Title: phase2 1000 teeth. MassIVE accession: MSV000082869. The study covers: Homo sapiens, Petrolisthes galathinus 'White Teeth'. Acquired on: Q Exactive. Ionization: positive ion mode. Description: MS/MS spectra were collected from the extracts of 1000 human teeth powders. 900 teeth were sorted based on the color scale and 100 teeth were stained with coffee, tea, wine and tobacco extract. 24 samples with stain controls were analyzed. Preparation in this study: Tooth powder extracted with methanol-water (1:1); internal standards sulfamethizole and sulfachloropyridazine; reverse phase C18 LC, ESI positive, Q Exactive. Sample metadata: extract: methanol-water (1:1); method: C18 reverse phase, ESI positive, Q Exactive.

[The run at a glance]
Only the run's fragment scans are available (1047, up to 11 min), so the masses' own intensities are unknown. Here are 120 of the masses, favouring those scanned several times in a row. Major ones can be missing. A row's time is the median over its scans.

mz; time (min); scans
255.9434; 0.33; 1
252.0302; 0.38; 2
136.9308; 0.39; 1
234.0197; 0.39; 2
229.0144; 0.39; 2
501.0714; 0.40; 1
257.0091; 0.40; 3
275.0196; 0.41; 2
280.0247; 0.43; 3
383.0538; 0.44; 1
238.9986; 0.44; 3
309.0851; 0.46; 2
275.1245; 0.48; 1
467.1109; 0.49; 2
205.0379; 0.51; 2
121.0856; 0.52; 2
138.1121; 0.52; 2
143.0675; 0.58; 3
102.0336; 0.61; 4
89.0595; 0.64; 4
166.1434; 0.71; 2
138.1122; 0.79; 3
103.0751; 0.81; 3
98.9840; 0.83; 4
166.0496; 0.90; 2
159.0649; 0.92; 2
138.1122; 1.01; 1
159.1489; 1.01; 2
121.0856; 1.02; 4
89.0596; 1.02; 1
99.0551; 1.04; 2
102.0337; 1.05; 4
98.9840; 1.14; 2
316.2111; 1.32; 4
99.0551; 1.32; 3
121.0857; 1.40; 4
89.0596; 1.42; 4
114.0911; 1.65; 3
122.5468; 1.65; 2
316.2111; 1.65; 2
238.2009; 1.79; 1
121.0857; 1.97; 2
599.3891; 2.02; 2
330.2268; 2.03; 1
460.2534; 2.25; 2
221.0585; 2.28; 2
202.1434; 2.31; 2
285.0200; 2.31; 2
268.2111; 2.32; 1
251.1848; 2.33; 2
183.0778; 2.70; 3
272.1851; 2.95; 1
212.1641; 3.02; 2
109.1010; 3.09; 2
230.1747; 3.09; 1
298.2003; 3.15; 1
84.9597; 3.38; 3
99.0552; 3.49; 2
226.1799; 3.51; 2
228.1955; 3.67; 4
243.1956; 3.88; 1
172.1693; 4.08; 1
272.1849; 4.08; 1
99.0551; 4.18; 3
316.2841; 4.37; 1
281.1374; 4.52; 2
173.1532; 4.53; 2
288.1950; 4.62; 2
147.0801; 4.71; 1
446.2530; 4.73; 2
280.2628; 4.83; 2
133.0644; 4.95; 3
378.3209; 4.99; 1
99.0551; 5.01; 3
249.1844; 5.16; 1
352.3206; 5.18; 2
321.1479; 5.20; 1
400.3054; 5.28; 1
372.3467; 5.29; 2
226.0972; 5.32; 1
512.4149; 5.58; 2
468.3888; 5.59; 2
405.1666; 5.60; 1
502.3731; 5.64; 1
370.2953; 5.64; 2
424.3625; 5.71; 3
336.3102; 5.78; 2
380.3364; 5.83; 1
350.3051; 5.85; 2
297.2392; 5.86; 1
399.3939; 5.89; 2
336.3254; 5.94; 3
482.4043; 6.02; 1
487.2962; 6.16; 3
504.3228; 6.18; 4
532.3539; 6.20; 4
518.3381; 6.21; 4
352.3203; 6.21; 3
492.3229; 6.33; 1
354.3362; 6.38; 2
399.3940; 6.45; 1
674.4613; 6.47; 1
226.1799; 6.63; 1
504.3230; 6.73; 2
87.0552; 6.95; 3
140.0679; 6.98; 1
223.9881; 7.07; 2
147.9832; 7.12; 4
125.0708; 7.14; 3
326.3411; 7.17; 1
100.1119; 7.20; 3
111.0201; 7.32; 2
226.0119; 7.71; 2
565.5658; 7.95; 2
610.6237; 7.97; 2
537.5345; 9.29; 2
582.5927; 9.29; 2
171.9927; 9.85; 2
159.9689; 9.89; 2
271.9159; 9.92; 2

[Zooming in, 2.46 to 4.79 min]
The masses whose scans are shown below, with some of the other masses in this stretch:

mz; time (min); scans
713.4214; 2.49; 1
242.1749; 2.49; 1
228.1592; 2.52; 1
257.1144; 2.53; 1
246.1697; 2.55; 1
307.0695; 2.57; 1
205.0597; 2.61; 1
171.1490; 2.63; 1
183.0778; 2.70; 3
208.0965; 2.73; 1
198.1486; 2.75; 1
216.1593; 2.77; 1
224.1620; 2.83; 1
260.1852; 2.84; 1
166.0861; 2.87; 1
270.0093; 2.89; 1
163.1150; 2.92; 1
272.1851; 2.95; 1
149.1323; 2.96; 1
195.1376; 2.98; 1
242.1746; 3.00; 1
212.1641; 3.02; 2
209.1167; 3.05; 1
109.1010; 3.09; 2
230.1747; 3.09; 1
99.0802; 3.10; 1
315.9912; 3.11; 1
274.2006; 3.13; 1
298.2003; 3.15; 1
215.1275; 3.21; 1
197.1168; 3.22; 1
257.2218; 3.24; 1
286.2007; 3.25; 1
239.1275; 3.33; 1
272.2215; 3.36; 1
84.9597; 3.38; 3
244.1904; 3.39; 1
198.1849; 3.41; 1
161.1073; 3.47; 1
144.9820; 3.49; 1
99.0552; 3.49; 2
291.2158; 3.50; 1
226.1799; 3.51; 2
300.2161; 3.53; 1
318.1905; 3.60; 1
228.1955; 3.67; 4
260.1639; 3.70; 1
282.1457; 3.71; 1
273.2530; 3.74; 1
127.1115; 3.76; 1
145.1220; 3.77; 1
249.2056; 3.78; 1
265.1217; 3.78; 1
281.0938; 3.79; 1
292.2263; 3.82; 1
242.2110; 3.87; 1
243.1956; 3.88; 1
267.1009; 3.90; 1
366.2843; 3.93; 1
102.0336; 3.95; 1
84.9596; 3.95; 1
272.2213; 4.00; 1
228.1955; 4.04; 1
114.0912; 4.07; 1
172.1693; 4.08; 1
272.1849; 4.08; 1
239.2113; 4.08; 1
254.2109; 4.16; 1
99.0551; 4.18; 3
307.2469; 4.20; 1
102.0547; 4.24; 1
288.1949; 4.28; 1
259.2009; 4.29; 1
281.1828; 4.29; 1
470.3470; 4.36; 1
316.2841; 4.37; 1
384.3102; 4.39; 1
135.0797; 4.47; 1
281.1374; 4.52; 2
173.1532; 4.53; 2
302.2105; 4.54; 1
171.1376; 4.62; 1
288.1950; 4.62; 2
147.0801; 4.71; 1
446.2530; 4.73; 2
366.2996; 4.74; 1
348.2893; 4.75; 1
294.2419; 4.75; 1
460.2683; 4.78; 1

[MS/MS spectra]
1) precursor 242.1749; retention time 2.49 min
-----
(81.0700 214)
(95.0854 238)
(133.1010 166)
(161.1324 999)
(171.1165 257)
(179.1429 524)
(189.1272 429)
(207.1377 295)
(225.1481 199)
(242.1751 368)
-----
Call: Ion formula C13H24NO3+; adduct and structure open. Estimated probability 0.99.
Peak formulas, by exact mass: 81.0700 C6H9+; 95.0854 C7H11+; 133.1010 C10H13+; 161.1324 C12H17+; 171.1165 C13H15+; 179.1429 C12H19O+ (CH5NO2 lost); 189.1272 C13H17O+ (2 H2O + NH3 lost); 207.1377 C13H19O2+ (H2O + NH3 lost); 225.1481 C13H21O3+ (NH3 lost); 242.1751 precursor

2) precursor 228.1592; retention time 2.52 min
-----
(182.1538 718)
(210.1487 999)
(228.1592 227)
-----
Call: C12H22NO3+; most likely C12H21NO3 as [M+H]+. No structure assigned. Estimated probability 0.92.
Peak formulas, by exact mass: 182.1538 C11H20NO+ (CH2O2 lost); 210.1487 C12H20NO2+ (H2O lost); 228.1592 precursor
Chance of each structure for C12H21NO3 [M+H]+: CN(C)C(=O)C1CCC(C)(C(=O)O)C1(C)C: 10%; O=C(O)CCCCCCC(=O)N1CCCC1 (in silico): 7%; none of these: 83%

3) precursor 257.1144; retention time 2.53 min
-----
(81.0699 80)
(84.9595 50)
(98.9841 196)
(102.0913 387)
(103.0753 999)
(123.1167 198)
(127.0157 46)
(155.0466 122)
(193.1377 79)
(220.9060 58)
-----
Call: Ion formula probably C14H18NaO3+. This ion alone may not settle the call. Estimated probability 0.82.
Peak formulas, by exact mass: 81.0699 C6H9+; 103.0753 C5H11O2+; 123.1167 C9H15+; 127.0157 C7H4NaO+; 155.0466 C9H8NaO+

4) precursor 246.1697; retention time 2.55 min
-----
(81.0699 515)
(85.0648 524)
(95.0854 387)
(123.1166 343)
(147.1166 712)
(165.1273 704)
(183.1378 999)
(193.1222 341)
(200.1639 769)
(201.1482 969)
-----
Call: Ion formula C12H24NO4+; adduct and structure open. Estimated probability 1.00.
Peak formulas, by exact mass: 81.0699 C6H9+; 85.0648 C5H9O+; 95.0854 C7H11+; 123.1166 C9H15+; 147.1166 C11H15+; 165.1273 C11H17O+; 183.1378 C11H19O2+ (CH5NO2 lost); 193.1222 C12H17O2+ (2 H2O + NH3 lost); 200.1639 C11H22NO2+ (CH2O2 lost); 201.1482 C11H21O3+ (CH3NO lost)

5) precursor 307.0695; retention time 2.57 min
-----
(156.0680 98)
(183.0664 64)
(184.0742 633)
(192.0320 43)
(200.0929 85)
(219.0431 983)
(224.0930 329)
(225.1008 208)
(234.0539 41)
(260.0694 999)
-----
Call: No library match. No formula scored well.

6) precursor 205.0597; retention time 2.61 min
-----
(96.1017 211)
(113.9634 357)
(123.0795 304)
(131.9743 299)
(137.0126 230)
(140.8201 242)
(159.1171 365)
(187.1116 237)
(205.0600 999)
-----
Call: Ion formula probably C6H15NaO4P+. This ion alone may not settle the call.

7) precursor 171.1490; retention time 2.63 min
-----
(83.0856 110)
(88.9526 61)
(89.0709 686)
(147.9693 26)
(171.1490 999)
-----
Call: C9H19N2O+; most likely C9H18N2O as [M+H]+. No structure assigned. Estimated probability 0.93.
Peak formulas, by exact mass: 83.0856 C6H11+ (C3H8N2O lost); 89.0709 C3H9N2O+ (C6H10 lost); 171.1490 precursor
Chance of each structure for C9H18N2O [M+H]+: 2-amino-N-cyclohexylpropanamide, CC(N)C(=O)NC1CCCCC1: 8%; 2-(methylamino)-N-(1-methylcyclopentyl)acetamide, CNCC(=O)NC1(C)CCCC1: 4%; 1-Cyclohexyl-3-ethylurea, CCNC(=O)NC1CCCCC1: 4%; none of these: 84%

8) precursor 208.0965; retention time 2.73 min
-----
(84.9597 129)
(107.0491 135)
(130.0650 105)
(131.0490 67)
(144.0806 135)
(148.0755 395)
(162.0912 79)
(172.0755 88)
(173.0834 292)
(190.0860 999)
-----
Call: C11H14NO3+; most likely C11H13NO3 as [M+H]+. No structure assigned. Estimated probability 0.97.
Peak formulas, by exact mass: 107.0491 C7H7O+; 130.0650 C9H8N+ (C2H6O3 lost); 131.0490 C9H7O+ (C2H7NO2 lost); 144.0806 C10H10N+ (CH2O2 + H2O lost); 148.0755 C9H10NO+ (C2H4O2 lost); 162.0912 C10H12NO+ (CH2O2 lost); 172.0755 C11H10NO+ (2 H2O lost); 173.0834 C11H11NO+•; 190.0860 C11H12NO2+ (H2O lost)
Chance of each structure for C11H13NO3 [M+H]+: CC(=NO)C(CC(=O)O)c1ccccc1 (in silico): 19%; none of these: 81%

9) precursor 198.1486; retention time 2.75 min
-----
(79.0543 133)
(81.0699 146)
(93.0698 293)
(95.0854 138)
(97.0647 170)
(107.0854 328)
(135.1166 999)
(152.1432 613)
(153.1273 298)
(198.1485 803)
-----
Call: Ion formula C11H20NO2+; adduct and structure open. Estimated probability 1.00.
Peak formulas, by exact mass: 79.0543 C6H7+; 81.0699 C6H9+; 93.0698 C7H9+; 95.0854 C7H11+; 97.0647 C6H9O+; 107.0854 C8H11+ (C3H9NO2 lost); 135.1166 C10H15+ (CH5NO2 lost); 152.1432 C10H18N+ (CH2O2 lost); 153.1273 C10H17O+ (CH3NO lost); 198.1485 precursor

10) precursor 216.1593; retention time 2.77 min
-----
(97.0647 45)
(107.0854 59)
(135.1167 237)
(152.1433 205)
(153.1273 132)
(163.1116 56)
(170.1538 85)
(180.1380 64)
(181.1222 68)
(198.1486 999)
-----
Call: C11H22NO3+; most likely C11H21NO3 as [M+H]+. No structure assigned. Estimated probability 1.00.
Peak formulas, by exact mass: 97.0647 C6H9O+; 107.0854 C8H11+; 135.1167 C10H15+; 152.1433 C10H18N+ (CH2O2 + H2O lost); 153.1273 C10H17O+ (CH5NO2 lost); 163.1116 C11H15O+ (2 H2O + NH3 lost); 170.1538 C10H20NO+ (CH2O2 lost); 180.1380 C11H18NO+ (2 H2O lost); 181.1222 C11H17O2+ (H2O + NH3 lost); 198.1486 C11H20NO2+ (H2O lost)
Chance of each structure for C11H21NO3 [M+H]+: 11-amino-11-oxoundecanoic acid, NC(=O)CCCCCCCCCC(=O)O (in silico): 19%; 11-amino-2-oxoundecanoic acid, NCCCCCCCCCC(=O)C(=O)O: 3%; none of these: 78%

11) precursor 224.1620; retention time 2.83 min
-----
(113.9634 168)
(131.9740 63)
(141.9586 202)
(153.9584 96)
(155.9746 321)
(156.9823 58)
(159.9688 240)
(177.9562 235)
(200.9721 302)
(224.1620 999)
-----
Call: Ion formula C11H23NNaO2+; adduct and structure open. This ion alone may not settle the call. Some main peaks are unassigned, so the spectrum may be mixed.

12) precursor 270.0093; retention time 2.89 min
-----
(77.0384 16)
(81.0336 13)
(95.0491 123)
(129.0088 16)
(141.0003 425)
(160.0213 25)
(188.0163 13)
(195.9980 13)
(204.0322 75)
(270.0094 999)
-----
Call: Likely N-(6-chloropyridazin-3-yl)benzenesulfonamide, O=S(=O)(Nc1ccc(Cl)nn1)c1ccccc1 (C10H8ClN3O2S, [M+H]+). Estimated probability 0.81. Likely class: Benzene and substituted derivatives.
Peak formulas, by exact mass: 95.0491 C6H7O+; 141.0003 C6H5O2S+; 160.0213 C9H6NS+; 204.0322 C10H7ClN3+ (H2O2S lost); 270.0094 precursor
Chance of each structure for C10H8ClN3O2S [M+H]+: N-(6-chloropyridazin-3-yl)benzenesulfonamide, O=S(=O)(Nc1ccc(Cl)nn1)c1ccccc1: 81%; none of these: 19%

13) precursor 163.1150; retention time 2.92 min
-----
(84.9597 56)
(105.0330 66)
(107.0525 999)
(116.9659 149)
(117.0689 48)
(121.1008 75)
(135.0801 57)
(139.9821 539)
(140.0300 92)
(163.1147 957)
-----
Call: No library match. No formula scored well. Neutral losses: C4H8 to 107.0525.

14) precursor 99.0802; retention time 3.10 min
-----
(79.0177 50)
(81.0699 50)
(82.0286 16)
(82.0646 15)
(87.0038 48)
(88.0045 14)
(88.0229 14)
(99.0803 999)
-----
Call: C6H11O+; most likely C6H10O as [M+H]+. No structure assigned.

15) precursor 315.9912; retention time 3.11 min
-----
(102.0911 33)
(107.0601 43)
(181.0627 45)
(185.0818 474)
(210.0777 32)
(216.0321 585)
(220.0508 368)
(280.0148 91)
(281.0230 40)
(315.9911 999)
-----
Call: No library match. No formula scored well. Neutral losses: HCl to 280.0148. Small ions: 107.0601 C6H7N2+, 102.0911 C5H12NO+.

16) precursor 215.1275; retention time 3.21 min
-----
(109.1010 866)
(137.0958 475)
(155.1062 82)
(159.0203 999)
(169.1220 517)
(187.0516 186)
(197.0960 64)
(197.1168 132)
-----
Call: C11H19O4+; most likely C11H18O4 as [M+H]+. No structure assigned. Estimated probability 0.96.
Peak formulas, by exact mass: 109.1010 C8H13+; 137.0958 C9H13O+ (C2H6O3 lost); 155.1062 C9H15O2+ (C2H4O2 lost); 169.1220 C10H17O2+ (CH2O2 lost); 197.1168 C11H17O3+ (H2O lost)
Chance of each structure for C11H18O4 [M+H]+: Methyl camphorate, (+)-, COC(=O)C1CCC(C)(C(=O)O)C1(C)C: 12%; Monomethyl camphorate, COC(=O)C1(C)CCC(C(=O)O)C1(C)C: 5%; none of these: 83%

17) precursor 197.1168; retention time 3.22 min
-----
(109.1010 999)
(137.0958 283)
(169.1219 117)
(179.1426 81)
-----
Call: Appears at about the same time as scan 16, and together they fit one molecule, C11H18O4, as [M+H]+ there and [M+H-H2O]+ here. That would make the ion C11H17O3+.
Peak formulas, by exact mass: 109.1010 C8H13+ (C3H4O3 lost); 137.0958 C9H13O+ (C2H4O2 lost); 169.1219 C10H17O2+ (CO lost)
Chance of each structure for C11H16O3 [M+H]+: COC(=O)C12CCC(CC1=O)C2(C)C: 9%; CC(=O)OC12CCC(CC1=O)C2(C)C: 9%; none of these: 82%

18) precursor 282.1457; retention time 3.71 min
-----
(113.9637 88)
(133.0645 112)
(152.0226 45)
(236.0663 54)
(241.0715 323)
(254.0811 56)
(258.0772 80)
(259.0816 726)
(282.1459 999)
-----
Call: Ion formula C16H21NNaO2+; adduct and structure open. This ion alone may not settle the call.

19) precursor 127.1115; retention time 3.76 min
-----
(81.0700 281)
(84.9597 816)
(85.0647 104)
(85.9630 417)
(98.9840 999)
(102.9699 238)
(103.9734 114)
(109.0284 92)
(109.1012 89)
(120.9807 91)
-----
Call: C8H15O+; most likely C8H14O as [M+H]+. No structure assigned. Some main peaks are unassigned, so the spectrum may be mixed.

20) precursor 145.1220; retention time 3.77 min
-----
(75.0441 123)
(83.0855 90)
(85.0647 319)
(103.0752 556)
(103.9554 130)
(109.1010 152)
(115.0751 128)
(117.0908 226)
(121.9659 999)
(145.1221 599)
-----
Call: C8H17O2+; most likely C8H16O2 as [M+H]+. No structure assigned. Estimated probability 0.83.
Peak formulas, by exact mass: 75.0441 C3H7O2+ (C5H10 lost); 83.0855 C6H11+ (C2H6O2 lost); 85.0647 C5H9O+ (C3H8O lost); 103.0752 C5H11O2+ (C3H6 lost); 109.1010 C8H13+ (2 H2O lost); 115.0751 C6H11O2+ (C2H6 lost); 117.0908 C6H13O2+ (C2H4 lost); 145.1221 precursor
Chance of each structure for C8H16O2 [M+H]+: Methyl heptanoate, CCCCCCC(=O)OC: 21%; ethyl hexanoate, CCCCCC(=O)OCC: 12%; Manzanate, CCCC(C)C(=O)OCC: 11%; Isopropyl isovalerate, CC(C)CC(=O)OC(C)C: 8%; propan-2-yl (2R)-2-methylbutanoate, CCC(C)C(=O)OC(C)C: 4%; none of these: 44%

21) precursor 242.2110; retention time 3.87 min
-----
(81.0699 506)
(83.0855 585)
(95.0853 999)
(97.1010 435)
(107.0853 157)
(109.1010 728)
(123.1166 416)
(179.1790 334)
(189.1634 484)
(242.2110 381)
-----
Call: Ion formula C14H28NO2+; adduct and structure open. Estimated probability 1.00.
Peak formulas, by exact mass: 81.0699 C6H9+; 83.0855 C6H11+; 95.0853 C7H11+; 97.1010 C7H13+; 107.0853 C8H11+; 109.1010 C8H13+; 123.1166 C9H15+; 179.1790 C13H23+ (CH5NO2 lost); 189.1634 C14H21+ (2 H2O + NH3 lost); 242.2110 precursor

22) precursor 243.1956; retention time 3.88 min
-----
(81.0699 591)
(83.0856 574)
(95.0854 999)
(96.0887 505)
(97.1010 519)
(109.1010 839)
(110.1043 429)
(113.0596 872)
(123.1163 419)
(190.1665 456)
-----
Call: C14H27O3+; most likely C14H26O3 as [M+H]+. No structure assigned. Estimated probability 0.75.
Peak formulas, by exact mass: 81.0699 C6H9+; 83.0856 C6H11+; 95.0854 C7H11+; 97.1010 C7H13+; 109.1010 C8H13+; 113.0596 C6H9O2+; 123.1163 C9H15+
Chance of each structure for C14H26O3 [M+H]+: 13-keto myristic acid, CC(=O)CCCCCCCCCCCC(=O)O: 19%; none of these: 81%

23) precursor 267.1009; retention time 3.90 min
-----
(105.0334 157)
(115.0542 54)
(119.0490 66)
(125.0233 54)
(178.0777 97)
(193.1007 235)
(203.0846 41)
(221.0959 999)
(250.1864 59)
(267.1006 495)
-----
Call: Ion formula C17H15O3+; adduct and structure open. Estimated probability 1.00. Likely class: Benzofurans.
Peak formulas, by exact mass: 105.0334 C7H5O+; 115.0542 C9H7+; 119.0490 C8H7O+; 125.0233 C6H5O3+; 193.1007 C15H13+ (C2H2O3 lost); 203.0846 C16H11+ (CH2O2 + H2O lost); 221.0959 C16H13O+ (CH2O2 lost); 267.1006 precursor

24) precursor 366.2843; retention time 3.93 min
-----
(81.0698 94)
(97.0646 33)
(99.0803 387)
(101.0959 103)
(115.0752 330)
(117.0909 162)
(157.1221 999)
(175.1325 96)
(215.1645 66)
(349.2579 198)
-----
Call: C18H40NO6+; most likely C18H36O6 as [M+NH4]+. No structure assigned. Estimated probability 0.96.
Peak formulas, by exact mass: 81.0698 C6H9+; 99.0803 C6H11O+; 101.0959 C6H13O+; 115.0752 C6H11O2+; 117.0909 C6H13O2+; 157.1221 C9H17O2+; 175.1325 C9H19O3+; 349.2579 C18H37O6+ (NH3 lost)
Chance of each structure for C18H36O6 [M+NH4]+: C=CCOCC(C)OCC(C)OCC(C)OCC(C)OCC(C)O: 17%; CC1COC(C)COC(C)COC(C)COC(C)COC(C)CO1: 11%; 1,5,9,13,17,21-hexaoxacyclotetracosane, C1COCCCOCCCOCCCOCCCOCCCOC1: 7%; C=CCOC(C)COC(C)COC(C)COC(C)COC(C)CO: 4%; none of these: 61%

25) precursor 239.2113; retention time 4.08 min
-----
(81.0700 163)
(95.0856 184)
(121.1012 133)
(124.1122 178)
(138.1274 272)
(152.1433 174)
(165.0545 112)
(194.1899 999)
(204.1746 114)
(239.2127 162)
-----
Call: Ion formula C14H27N2O+; adduct and structure open. Estimated probability 0.99.
Peak formulas, by exact mass: 81.0700 C6H9+; 95.0856 C7H11+; 121.1012 C9H13+; 124.1122 C8H14N+; 138.1274 C9H16N+; 152.1433 C10H18N+ (C4H9NO lost); 194.1899 C13H24N+ (CH3NO lost); 204.1746 C14H22N+ (H2O + NH3 lost); 239.2127 precursor

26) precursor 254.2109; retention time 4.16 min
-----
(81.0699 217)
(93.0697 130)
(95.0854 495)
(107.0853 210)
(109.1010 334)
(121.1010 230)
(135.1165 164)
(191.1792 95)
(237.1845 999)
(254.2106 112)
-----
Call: Ion formula C15H28NO2+; adduct and structure open. Estimated probability 1.00.
Peak formulas, by exact mass: 81.0699 C6H9+; 93.0697 C7H9+; 95.0854 C7H11+; 107.0853 C8H11+; 109.1010 C8H13+; 121.1010 C9H13+; 135.1165 C10H15+; 191.1792 C14H23+ (CH5NO2 lost); 237.1845 C15H25O2+ (NH3 lost); 254.2106 precursor

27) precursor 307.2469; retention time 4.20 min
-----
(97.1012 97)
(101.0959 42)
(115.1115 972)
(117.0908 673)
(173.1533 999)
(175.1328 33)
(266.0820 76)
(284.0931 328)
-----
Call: C16H35O5+; most likely C16H34O5 as [M+H]+. No structure assigned. Estimated probability 0.96.
Peak formulas, by exact mass: 97.1012 C7H13+; 101.0959 C6H13O+; 115.1115 C7H15O+; 117.0908 C6H13O2+; 173.1533 C10H21O2+

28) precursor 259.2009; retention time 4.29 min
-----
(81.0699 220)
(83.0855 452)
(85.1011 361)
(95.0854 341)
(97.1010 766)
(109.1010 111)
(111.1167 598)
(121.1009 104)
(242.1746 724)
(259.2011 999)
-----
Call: Ion formula C13H27N2O3+; adduct and structure open. Estimated probability 0.94.
Peak formulas, by exact mass: 81.0699 C6H9+; 83.0855 C6H11+; 85.1011 C6H13+; 95.0854 C7H11+; 97.1010 C7H13+; 109.1010 C8H13+; 111.1167 C8H15+; 121.1009 C9H13+; 242.1746 C13H24NO3+ (NH3 lost); 259.2011 precursor

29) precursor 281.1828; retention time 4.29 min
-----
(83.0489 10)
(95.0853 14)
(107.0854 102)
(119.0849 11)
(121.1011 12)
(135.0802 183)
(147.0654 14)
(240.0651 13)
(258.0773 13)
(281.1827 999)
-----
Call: Ion formula C13H26N2NaO3+; adduct and structure open. This ion alone may not settle the call. Estimated probability 0.93.
Peak formulas, by exact mass: 83.0489 C5H7O+; 95.0853 C7H11+; 107.0854 C8H11+; 119.0849 C9H11+; 121.1011 C9H13+; 135.0802 C9H11O+; 281.1827 precursor

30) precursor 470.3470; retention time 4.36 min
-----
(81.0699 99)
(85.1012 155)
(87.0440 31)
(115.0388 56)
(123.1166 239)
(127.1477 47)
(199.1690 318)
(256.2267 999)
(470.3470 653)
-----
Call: Ion formula C26H48NO6+; adduct and structure open. Estimated probability 0.94.
Peak formulas, by exact mass: 81.0699 C6H9+; 85.1012 C6H13+; 115.0388 C5H7O3+; 123.1166 C9H15+; 127.1477 C9H19+; 199.1690 C12H23O2+; 256.2267 C15H30NO2+; 470.3470 precursor

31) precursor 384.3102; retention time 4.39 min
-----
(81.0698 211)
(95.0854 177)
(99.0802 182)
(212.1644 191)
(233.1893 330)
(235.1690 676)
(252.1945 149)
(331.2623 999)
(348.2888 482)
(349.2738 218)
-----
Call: Ion formula C22H42NO4+; adduct and structure open. Estimated probability 0.98.
Peak formulas, by exact mass: 81.0698 C6H9+; 95.0854 C7H11+; 99.0802 C6H11O+; 212.1644 C12H22NO2+; 252.1945 C15H26NO2+; 331.2623 C22H35O2+ (2 H2O + NH3 lost); 348.2888 C22H38NO2+ (2 H2O lost); 349.2738 C22H37O3+ (H2O + NH3 lost)

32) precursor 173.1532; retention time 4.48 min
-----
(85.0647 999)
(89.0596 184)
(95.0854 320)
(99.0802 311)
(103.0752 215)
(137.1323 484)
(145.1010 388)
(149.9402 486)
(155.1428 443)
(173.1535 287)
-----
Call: C10H21O2+; most likely C10H20O2 as [M+H]+. No structure assigned. Estimated probability 0.85.
Peak formulas, by exact mass: 85.0647 C5H9O+ (C5H12O lost); 95.0854 C7H11+; 99.0802 C6H11O+ (C4H10O lost); 103.0752 C5H11O2+ (C5H10 lost); 137.1323 C10H17+ (2 H2O lost); 155.1428 C10H19O+ (H2O lost); 173.1535 precursor

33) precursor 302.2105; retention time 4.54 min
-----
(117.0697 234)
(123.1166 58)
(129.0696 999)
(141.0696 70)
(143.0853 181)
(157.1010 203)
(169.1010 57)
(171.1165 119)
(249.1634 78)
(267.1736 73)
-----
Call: Ion formula C19H28NO2+; adduct and structure open. Estimated probability 0.99.
Peak formulas, by exact mass: 117.0697 C9H9+; 123.1166 C9H15+; 129.0696 C10H9+; 141.0696 C11H9+; 143.0853 C11H11+; 157.1010 C12H13+; 169.1010 C13H13+; 171.1165 C13H15+; 249.1634 C19H21+ (2 H2O + NH3 lost); 267.1736 C19H23O+ (H2O + NH3 lost)

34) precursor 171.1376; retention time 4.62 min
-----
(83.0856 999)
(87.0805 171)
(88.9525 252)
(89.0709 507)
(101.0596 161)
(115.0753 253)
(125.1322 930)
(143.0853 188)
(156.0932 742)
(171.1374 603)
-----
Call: C10H19O2+; most likely C10H18O2 as [M+H]+. No structure assigned. Estimated probability 0.96.
Peak formulas, by exact mass: 83.0856 C6H11+ (C4H8O2 lost); 87.0805 C5H11O+ (C5H8O lost); 101.0596 C5H9O2+ (C5H10 lost); 115.0753 C6H11O2+ (C4H8 lost); 125.1322 C9H17+ (CH2O2 lost); 171.1374 precursor

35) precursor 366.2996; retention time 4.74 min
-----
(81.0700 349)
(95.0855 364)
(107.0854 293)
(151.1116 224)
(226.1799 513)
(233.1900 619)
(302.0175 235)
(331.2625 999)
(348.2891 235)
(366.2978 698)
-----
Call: Ion formula C22H40NO3+; adduct and structure open. Estimated probability 0.98.
Peak formulas, by exact mass: 81.0700 C6H9+; 95.0855 C7H11+; 107.0854 C8H11+; 151.1116 C10H15O+; 226.1799 C13H24NO2+; 233.1900 C16H25O+; 331.2625 C22H35O2+ (H2O + NH3 lost); 348.2891 C22H38NO2+ (H2O lost); 366.2978 precursor

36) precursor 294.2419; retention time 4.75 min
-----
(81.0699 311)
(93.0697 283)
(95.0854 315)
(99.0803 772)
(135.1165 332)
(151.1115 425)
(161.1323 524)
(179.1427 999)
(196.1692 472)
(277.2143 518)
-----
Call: Ion formula C18H32NO2+; adduct and structure open. Estimated probability 0.99.
Peak formulas, by exact mass: 81.0699 C6H9+; 93.0697 C7H9+; 95.0854 C7H11+; 99.0803 C6H11O+; 135.1165 C10H15+; 151.1115 C10H15O+; 161.1323 C12H17+; 179.1427 C12H19O+; 196.1692 C12H22NO+ (C6H10O lost)

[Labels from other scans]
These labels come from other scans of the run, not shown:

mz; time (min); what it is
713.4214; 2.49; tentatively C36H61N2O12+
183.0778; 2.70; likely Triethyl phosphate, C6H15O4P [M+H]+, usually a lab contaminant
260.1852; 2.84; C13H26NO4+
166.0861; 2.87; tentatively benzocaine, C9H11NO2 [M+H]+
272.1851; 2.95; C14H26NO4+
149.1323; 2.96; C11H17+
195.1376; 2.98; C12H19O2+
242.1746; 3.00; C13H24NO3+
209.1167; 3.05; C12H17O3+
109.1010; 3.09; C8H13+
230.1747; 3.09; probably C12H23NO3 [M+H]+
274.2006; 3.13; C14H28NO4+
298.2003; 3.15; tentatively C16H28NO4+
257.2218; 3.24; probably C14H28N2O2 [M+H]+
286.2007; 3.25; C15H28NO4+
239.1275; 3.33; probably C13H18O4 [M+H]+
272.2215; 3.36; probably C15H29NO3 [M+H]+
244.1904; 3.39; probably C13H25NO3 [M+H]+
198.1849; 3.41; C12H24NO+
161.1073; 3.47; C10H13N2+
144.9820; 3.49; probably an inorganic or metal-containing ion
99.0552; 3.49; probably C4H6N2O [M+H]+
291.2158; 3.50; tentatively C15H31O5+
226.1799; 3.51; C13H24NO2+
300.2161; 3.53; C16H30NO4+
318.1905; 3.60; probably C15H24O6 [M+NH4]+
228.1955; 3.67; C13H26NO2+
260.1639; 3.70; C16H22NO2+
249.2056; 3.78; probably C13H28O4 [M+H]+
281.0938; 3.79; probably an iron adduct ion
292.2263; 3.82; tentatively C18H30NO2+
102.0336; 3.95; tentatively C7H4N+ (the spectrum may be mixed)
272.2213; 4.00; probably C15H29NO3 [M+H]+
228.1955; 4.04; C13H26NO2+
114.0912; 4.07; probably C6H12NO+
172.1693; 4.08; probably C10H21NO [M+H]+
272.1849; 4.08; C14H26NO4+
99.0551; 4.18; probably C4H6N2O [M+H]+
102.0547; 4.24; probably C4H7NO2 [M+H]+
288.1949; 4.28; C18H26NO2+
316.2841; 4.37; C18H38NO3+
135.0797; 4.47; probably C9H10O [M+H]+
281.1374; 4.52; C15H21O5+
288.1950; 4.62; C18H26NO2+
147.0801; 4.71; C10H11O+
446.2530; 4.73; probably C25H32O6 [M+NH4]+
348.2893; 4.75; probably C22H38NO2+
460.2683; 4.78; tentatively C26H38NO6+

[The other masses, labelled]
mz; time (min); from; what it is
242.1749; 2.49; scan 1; C13H24NO3+
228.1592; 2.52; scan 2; probably C12H21NO3 [M+H]+
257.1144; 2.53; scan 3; tentatively C14H18NaO3+
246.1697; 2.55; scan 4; C12H24NO4+
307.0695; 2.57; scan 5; unassigned
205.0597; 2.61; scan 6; tentatively C6H15NaO4P+
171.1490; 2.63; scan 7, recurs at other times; probably C9H18N2O [M+H]+ (perhaps background, or a peak's tail)
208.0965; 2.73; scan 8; probably C11H13NO3 [M+H]+
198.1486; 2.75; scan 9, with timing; probably [M+H-H2O]+ of the molecule that gives 216.1593 (C11H21NO3)
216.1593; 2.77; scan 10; probably C11H21NO3 [M+H]+
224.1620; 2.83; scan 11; probably C11H23NNaO2+ (the spectrum may be mixed)
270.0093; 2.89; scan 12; likely N-(6-chloropyridazin-3-yl)benzenesulfonamide, C10H8ClN3O2S [M+H]+
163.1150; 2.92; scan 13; unassigned
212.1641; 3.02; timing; probably [M+H-H2O]+ of the molecule that gives 230.1747 (C12H23NO3)
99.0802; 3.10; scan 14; probably C6H10O [M+H]+
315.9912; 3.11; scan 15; unassigned
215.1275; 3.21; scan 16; probably C11H18O4 [M+H]+
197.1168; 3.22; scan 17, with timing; probably [M+H-H2O]+ of the molecule that gives 215.1275 (C11H18O4)
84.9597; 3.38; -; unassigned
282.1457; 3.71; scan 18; probably C16H21NNaO2+
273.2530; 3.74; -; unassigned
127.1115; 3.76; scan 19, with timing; probably [M+H-H2O]+ of the molecule that gives 145.1220 (C8H16O2)
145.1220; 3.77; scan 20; probably C8H16O2 [M+H]+
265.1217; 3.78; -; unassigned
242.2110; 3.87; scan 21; C14H28NO2+
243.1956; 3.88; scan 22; probably C14H26O3 [M+H]+
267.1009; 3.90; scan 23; C17H15O3+
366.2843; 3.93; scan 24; probably C18H36O6 [M+NH4]+
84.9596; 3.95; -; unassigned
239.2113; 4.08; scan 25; C14H27N2O+
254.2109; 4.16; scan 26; C15H28NO2+
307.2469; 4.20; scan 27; probably C16H34O5 [M+H]+
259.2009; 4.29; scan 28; C13H27N2O3+
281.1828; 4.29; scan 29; probably C13H26N2NaO3+
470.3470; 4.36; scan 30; C26H48NO6+
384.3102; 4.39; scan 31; C22H42NO4+
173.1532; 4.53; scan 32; probably C10H20O2 [M+H]+
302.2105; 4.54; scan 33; C19H28NO2+
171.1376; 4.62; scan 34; probably C10H18O2 [M+H]+
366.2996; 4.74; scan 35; C22H40NO3+
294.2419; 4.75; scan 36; C18H32NO2+

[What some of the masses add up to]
- At 2.77 min, 2 masses probably come from one molecule, C11H21NO3: 216.1593 [M+H]+ and 198.1486 [M+H-H2O]+.
- At 3.09 min, 2 masses probably come from one molecule, C12H23NO3: 230.1747 [M+H]+ and 212.1641 [M+H-H2O]+.
- At 3.21 min, 2 masses probably come from one molecule, C11H18O4: 215.1275 [M+H]+ and 197.1168 [M+H-H2O]+.
- At 3.77 min, 2 masses probably come from one molecule, C8H16O2: 145.1220 [M+H]+ and 127.1115 [M+H-H2O]+.